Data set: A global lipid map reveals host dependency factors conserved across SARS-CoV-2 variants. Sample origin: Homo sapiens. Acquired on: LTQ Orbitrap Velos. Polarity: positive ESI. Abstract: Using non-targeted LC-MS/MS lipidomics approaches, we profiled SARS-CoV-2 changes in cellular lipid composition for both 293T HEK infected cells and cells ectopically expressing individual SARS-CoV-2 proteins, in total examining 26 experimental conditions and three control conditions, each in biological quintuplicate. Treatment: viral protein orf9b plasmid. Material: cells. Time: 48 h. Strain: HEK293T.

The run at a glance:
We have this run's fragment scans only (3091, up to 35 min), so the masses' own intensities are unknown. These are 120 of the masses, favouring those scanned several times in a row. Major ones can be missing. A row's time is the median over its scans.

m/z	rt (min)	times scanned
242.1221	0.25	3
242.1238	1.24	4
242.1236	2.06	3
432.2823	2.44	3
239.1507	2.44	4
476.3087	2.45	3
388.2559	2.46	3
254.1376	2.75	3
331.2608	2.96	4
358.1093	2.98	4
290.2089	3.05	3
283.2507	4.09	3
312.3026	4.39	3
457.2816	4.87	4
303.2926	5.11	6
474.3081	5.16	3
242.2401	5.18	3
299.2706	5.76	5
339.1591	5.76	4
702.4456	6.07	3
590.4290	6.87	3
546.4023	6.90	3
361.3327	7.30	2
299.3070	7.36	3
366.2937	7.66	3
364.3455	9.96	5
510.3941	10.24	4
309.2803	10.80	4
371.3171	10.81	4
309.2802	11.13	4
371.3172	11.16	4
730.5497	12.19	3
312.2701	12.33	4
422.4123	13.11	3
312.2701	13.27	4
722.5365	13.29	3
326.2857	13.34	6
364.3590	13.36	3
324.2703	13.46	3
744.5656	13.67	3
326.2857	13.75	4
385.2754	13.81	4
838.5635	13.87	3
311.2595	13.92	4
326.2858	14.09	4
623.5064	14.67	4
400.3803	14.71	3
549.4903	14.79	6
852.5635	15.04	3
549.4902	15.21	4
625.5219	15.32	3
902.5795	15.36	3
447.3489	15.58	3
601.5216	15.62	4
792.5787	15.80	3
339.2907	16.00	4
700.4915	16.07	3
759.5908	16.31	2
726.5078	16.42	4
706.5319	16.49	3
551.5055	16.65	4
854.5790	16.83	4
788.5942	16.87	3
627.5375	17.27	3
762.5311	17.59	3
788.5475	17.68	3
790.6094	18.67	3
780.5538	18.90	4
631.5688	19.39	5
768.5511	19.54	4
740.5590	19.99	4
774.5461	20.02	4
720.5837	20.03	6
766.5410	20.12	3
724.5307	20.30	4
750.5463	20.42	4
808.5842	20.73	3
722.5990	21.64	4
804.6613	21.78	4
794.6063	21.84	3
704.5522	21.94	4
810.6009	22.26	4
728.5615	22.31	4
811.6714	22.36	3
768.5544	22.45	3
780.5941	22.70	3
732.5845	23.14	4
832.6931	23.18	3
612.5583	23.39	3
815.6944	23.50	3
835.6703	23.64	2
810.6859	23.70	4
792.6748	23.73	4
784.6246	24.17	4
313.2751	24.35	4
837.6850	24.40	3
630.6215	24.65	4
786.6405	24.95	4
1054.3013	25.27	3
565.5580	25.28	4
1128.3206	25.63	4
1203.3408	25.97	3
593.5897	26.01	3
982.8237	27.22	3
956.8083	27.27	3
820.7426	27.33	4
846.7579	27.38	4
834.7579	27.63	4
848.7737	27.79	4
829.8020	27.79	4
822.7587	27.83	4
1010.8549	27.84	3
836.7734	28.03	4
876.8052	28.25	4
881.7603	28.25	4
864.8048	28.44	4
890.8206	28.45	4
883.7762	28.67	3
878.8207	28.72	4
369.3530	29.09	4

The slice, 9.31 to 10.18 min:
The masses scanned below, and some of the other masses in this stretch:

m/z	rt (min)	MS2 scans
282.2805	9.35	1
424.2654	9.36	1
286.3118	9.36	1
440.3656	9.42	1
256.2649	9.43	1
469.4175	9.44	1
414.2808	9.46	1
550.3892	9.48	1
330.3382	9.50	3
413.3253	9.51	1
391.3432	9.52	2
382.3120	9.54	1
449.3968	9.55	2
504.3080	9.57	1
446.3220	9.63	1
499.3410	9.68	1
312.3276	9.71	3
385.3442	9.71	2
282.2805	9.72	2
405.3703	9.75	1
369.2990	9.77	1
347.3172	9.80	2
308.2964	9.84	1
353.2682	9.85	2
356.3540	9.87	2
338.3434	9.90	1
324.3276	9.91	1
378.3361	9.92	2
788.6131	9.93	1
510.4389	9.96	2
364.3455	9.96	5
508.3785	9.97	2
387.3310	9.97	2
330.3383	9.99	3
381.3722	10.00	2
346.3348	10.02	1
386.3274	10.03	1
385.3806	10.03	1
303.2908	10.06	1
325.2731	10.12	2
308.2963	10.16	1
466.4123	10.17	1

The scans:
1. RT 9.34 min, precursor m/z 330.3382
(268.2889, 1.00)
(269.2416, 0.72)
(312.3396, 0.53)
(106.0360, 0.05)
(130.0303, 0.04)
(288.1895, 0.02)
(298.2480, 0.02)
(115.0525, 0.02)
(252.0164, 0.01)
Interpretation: Tentative composition C20H44NO2+. Much of the strong signal is not assigned to this ion.

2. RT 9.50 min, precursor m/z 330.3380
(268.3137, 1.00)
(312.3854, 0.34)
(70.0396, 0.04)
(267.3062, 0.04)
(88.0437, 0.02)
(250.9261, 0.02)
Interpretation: C20H44NO2+; most likely C20H40O2 as [M+NH4]+. No structure assigned. (p = 0.74).
Structure candidates for C20H40O2 [M+NH4]+, most likely first:
49% eicosanoate, CCCCCCCCCCCCCCCCCCCC(=O)O
7% ethyl stearate, CCCCCCCCCCCCCCCCCC(=O)OCC
5% Octadecyl acetate, CCCCCCCCCCCCCCCCCCOC(C)=O
4% Decyl decanoate, CCCCCCCCCCOC(=O)CCCCCCCCC
35% something else

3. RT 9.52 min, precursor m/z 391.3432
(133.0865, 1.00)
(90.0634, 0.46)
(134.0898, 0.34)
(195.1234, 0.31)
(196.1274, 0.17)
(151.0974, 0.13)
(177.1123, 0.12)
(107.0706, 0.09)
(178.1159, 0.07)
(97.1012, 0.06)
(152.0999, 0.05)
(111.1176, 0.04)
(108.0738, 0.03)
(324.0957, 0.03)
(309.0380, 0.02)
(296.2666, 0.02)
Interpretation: [M+H]+ of C22H46O5; a weak lead is 2-[2-[2-(2-tetradecoxyethoxy)ethoxy]ethoxy]ethanol, CCCCCCCCCCCCCCOCCOCCOCCOCCO or something close to it. (p = 0.53) Likely class: Organooxygen compounds.

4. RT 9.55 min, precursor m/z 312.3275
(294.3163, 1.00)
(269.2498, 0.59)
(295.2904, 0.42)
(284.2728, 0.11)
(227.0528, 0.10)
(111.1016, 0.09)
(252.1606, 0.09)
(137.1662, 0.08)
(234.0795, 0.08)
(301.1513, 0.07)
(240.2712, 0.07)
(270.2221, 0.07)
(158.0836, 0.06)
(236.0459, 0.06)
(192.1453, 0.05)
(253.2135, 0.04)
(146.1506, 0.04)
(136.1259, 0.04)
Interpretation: Losses from the precursor: H2O to 294.3163. C20H42NO+; most likely C20H41NO as [M+H]+. No structure assigned. Much of the strong signal is not assigned to this ion.

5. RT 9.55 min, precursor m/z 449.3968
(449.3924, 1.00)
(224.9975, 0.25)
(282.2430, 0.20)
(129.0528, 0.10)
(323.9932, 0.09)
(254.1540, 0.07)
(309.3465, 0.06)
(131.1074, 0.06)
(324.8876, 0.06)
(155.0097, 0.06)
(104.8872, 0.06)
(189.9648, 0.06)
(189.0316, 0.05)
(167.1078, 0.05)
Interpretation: By mass alone: 167.1078 C10H15O2+, 131.1074 C7H15O2+. Formula: undetermined. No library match.

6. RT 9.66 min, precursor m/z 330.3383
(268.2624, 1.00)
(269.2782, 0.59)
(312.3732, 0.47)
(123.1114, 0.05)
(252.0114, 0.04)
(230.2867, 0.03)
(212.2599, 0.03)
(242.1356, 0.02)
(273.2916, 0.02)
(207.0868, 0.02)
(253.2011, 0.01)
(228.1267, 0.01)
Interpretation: Tentative composition C20H44NO2+. Much of the strong signal is not assigned to this ion.

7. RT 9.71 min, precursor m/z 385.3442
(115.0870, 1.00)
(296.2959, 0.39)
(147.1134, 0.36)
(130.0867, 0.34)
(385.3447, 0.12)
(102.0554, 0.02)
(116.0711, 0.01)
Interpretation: Likely Ornithine-C17:0, CCCCCCCCCCCCCCCCC(=O)NC(CCCN)C(=O)O or a close isomer (C22H44N2O3, [M+H]+). (p = 0.88).
Structure candidates for C22H44N2O3 [M+H]+, most likely first:
7% Ornithine-C17:0, CCCCCCCCCCCCCCCCC(=O)NC(CCCN)C(=O)O
4% Lys-C16:0, CCCCCCCCCCCCCCCC(=O)NC(CCCCN)C(=O)O
89% something else

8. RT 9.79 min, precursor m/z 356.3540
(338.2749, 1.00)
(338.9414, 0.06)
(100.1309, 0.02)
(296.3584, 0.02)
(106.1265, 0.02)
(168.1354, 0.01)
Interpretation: Tentative composition C22H46NO2+. Much of the strong signal is not assigned to this ion.

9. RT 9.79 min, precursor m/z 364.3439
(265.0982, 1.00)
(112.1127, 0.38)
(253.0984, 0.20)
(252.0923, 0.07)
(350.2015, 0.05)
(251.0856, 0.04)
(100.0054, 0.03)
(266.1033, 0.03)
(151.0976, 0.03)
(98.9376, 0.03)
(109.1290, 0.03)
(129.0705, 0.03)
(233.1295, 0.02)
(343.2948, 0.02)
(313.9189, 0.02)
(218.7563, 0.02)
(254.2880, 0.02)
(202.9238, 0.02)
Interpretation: Tentative composition C20H46NO4+. Another ion of the same compound would help confirm this. Much of the strong signal is not assigned to this ion.

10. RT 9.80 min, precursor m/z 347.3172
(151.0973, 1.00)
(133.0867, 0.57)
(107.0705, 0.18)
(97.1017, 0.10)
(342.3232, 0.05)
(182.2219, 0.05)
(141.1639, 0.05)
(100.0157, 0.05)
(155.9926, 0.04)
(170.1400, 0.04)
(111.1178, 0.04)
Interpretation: [M+H]+ of C20H42O4; a weak lead is 2-[2-(2-tetradecoxyethoxy)ethoxy]ethanol, CCCCCCCCCCCCCCOCCOCCOCCO or something close to it. (p = 0.52).
Structure candidates for C20H42O4 [M+H]+, most likely first:
40% 2-[2-(2-tetradecoxyethoxy)ethoxy]ethanol, CCCCCCCCCCCCCCOCCOCCOCCO
60% something else

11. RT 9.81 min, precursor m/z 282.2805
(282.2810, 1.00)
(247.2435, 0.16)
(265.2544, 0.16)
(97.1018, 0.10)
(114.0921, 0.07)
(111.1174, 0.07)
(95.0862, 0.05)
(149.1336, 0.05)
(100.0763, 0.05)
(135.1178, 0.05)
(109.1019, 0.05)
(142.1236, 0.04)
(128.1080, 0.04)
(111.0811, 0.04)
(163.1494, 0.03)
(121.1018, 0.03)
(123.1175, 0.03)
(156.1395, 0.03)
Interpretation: Losses from the precursor: NH3 to 265.2544, H2O + NH3 to 247.2435. A weak lead: FA 18:1 amide, C18H35NO, [M+H]+. (p = 0.61)

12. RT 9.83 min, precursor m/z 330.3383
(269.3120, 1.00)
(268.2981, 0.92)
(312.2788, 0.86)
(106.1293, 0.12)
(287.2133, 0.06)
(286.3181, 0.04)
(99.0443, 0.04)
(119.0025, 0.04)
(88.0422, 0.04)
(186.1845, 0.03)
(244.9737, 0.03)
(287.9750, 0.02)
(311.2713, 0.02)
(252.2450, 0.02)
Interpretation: Tentative composition C20H44NO2+. A better scan would help confirm this. Much of the strong signal is not assigned to this ion.

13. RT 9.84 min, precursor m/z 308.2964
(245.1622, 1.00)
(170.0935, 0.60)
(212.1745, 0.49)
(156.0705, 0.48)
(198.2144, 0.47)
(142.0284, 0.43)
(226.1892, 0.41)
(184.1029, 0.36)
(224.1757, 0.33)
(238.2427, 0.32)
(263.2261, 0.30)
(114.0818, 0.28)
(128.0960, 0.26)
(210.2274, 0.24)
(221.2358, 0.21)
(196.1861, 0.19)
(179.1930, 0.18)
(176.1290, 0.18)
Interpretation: Tentative composition C20H38NO+. A better scan would help confirm this. Much of the strong signal is not assigned to this ion.

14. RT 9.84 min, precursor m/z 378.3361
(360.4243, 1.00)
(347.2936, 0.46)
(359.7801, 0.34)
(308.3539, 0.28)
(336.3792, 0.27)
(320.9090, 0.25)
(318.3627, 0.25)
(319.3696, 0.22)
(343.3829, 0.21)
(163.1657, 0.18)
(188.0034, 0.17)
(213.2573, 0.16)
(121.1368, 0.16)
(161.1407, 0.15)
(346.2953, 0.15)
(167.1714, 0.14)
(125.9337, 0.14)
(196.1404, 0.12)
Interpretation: Losses from the precursor: CH5N to 347.2936. Tentative composition C22H45NNaO2+. Another ion of the same compound would help confirm this. Much of the strong signal is not assigned to this ion.

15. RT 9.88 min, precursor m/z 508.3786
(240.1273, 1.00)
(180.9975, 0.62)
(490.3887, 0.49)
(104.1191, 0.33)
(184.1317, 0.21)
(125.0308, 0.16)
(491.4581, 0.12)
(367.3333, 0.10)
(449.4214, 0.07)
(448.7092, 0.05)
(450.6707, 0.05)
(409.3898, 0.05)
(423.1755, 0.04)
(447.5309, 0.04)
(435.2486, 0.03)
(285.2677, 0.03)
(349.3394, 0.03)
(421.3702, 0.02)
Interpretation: Tentative composition C26H55NO6P+. A better scan would help confirm this. Much of the strong signal is not assigned to this ion.

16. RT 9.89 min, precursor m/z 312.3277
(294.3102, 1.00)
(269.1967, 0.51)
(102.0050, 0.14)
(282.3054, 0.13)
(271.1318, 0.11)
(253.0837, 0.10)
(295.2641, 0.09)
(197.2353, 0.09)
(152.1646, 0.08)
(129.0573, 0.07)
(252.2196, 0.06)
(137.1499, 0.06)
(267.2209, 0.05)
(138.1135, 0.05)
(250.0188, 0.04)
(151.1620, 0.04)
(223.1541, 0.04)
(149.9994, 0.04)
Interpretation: Tentative composition C20H42NO+. A better scan would help confirm this. Much of the strong signal is not assigned to this ion.

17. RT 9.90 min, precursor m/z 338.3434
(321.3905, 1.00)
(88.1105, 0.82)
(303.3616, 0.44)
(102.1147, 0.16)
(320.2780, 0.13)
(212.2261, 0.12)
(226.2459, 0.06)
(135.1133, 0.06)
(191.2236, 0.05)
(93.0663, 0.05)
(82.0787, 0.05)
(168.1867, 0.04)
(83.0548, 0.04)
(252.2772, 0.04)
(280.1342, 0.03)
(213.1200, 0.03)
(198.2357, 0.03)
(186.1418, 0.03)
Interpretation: Tentative composition C22H44NO+. A better scan would help confirm this. Much of the strong signal is not assigned to this ion.

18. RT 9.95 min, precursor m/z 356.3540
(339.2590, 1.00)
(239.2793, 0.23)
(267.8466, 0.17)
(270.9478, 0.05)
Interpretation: Ion formula C22H46NO2+; adduct and structure open. Much of the strong signal is not assigned to this ion.

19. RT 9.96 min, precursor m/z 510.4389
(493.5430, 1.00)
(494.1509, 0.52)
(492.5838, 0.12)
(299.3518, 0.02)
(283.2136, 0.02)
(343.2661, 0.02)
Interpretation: Ion formula C27H60NO7+; adduct and structure open. A better scan would help confirm this. Much of the strong signal is not assigned to this ion.

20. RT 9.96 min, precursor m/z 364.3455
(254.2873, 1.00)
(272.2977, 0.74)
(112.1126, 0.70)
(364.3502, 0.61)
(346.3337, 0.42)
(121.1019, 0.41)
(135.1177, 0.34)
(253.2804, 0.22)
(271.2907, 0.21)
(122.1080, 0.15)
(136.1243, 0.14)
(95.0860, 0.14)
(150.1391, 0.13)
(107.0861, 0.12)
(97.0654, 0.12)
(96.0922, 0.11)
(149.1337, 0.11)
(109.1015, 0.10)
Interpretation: By mass alone: 135.1177 C10H15+, 121.1019 C9H13+, 112.1126 C7H14N+, 107.0861 C8H11+, 95.0860 C7H11+. Formula: undetermined. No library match.

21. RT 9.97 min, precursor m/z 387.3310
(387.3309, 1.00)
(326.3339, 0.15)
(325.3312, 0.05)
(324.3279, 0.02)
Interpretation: Tentative composition C22H44NO4+. What was isolated is the M+1 isotope of that ion.

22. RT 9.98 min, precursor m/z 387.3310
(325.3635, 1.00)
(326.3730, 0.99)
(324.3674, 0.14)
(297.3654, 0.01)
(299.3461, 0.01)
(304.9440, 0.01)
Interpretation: Tentative composition C22H44NO4+. What was isolated is the M+1 isotope of that ion.

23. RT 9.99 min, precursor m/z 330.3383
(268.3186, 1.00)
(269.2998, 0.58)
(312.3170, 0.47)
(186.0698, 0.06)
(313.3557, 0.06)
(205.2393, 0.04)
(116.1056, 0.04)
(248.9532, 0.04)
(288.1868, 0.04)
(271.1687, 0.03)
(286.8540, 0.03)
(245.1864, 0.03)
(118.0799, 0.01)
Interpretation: Tentative composition C20H44NO2+. A better scan would help confirm this. Much of the strong signal is not assigned to this ion.

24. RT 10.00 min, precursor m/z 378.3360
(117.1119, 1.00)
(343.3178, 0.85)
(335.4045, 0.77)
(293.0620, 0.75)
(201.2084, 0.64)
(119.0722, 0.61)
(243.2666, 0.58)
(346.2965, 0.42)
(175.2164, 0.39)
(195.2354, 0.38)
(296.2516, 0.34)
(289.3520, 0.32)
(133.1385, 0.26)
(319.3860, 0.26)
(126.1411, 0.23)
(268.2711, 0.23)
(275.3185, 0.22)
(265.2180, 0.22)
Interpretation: Ion formula C22H45NNaO2+; adduct and structure open. Another ion of the same compound would help confirm this. Much of the strong signal is not assigned to this ion.

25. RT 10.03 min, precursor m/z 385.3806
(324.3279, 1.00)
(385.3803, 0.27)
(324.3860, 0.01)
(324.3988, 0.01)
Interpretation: Ion formula C23H49N2O2+; adduct and structure open. (p = 0.93)

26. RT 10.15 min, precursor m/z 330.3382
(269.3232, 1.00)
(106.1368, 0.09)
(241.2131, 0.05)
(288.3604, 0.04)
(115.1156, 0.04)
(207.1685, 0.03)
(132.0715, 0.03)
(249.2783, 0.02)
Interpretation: Tentative composition C20H44NO2+. Much of the strong signal is not assigned to this ion.

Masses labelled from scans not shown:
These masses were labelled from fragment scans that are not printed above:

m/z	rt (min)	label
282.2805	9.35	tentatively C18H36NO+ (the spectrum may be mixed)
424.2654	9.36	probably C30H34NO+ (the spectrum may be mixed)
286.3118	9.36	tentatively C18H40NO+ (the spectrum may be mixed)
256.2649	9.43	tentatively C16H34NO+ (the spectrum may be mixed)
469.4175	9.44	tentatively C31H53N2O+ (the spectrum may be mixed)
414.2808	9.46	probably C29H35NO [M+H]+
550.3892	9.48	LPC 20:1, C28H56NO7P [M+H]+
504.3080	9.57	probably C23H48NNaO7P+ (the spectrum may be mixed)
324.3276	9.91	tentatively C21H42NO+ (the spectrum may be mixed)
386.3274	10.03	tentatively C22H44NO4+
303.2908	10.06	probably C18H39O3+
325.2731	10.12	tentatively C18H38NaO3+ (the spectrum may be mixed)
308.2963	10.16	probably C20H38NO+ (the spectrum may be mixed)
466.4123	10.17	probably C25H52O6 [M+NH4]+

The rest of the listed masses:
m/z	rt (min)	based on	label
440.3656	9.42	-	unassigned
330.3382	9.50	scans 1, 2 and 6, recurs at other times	probably C20H40O2 [M+NH4]+ (perhaps background, or a peak's tail)
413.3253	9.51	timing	probably [M+Na]+ of the molecule that gives 391.3432 (C22H46O5), usually a lab contaminant
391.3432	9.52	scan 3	tentatively 2-[2-[2-(2-tetradecoxyethoxy)ethoxy]ethoxy]ethanol or an isomer, C22H46O5 [M+H]+, usually a lab contaminant
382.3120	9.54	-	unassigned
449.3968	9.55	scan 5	unassigned
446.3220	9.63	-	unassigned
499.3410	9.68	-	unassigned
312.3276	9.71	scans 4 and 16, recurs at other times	probably C20H41NO [M+H]+ (the spectrum may be mixed) (perhaps background, or a peak's tail)
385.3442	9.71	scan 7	likely Ornithine-C17:0 or an isomer, C22H44N2O3 [M+H]+
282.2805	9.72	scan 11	tentatively FA 18:1 amide, C18H35NO [M+H]+, usually a lab contaminant
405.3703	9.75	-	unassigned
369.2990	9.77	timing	probably [M+Na]+ of the molecule that gives 347.3172 (tentatively 2-[2-(2-tetradecoxyethoxy)ethoxy]ethanol or an isomer), usually a lab contaminant
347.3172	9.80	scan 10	tentatively 2-[2-(2-tetradecoxyethoxy)ethoxy]ethanol or an isomer, C20H42O4 [M+H]+, usually a lab contaminant
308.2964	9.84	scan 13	tentatively C20H38NO+ (the spectrum may be mixed)
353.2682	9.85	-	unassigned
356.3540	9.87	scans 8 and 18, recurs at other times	tentatively C22H46NO2+ (the spectrum may be mixed) (perhaps background, or a peak's tail)
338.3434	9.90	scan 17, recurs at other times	tentatively C22H44NO+ (the spectrum may be mixed) (perhaps background, or a peak's tail)
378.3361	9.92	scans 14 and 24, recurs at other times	tentatively C22H45NNaO2+ (the spectrum may be mixed) (perhaps background, or a peak's tail)
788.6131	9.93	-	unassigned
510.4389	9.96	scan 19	probably C27H60NO7+ (the spectrum may be mixed)
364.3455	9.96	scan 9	tentatively C20H46NO4+ (the spectrum may be mixed)
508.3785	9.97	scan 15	tentatively C26H55NO6P+ (the spectrum may be mixed)
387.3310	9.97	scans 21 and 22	perhaps an isotope peak of C22H44NO4+
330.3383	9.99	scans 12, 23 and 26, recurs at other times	tentatively C20H44NO2+ (the spectrum may be mixed) (perhaps background, or a peak's tail)
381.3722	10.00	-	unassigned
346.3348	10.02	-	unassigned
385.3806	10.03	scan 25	C23H49N2O2+

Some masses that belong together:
- At 9.52 min, 2 masses probably come from one molecule, tentatively 2-[2-[2-(2-tetradecoxyethoxy)ethoxy]ethoxy]ethanol or an isomer (C22H46O5), usually a lab contaminant: 391.3432 [M+H]+ and 413.3253 [M+Na]+.
- At 9.80 min, 2 masses probably come from one molecule, tentatively 2-[2-(2-tetradecoxyethoxy)ethoxy]ethanol or an isomer (C20H42O4), usually a lab contaminant: 347.3172 [M+H]+ and 369.2990 [M+Na]+.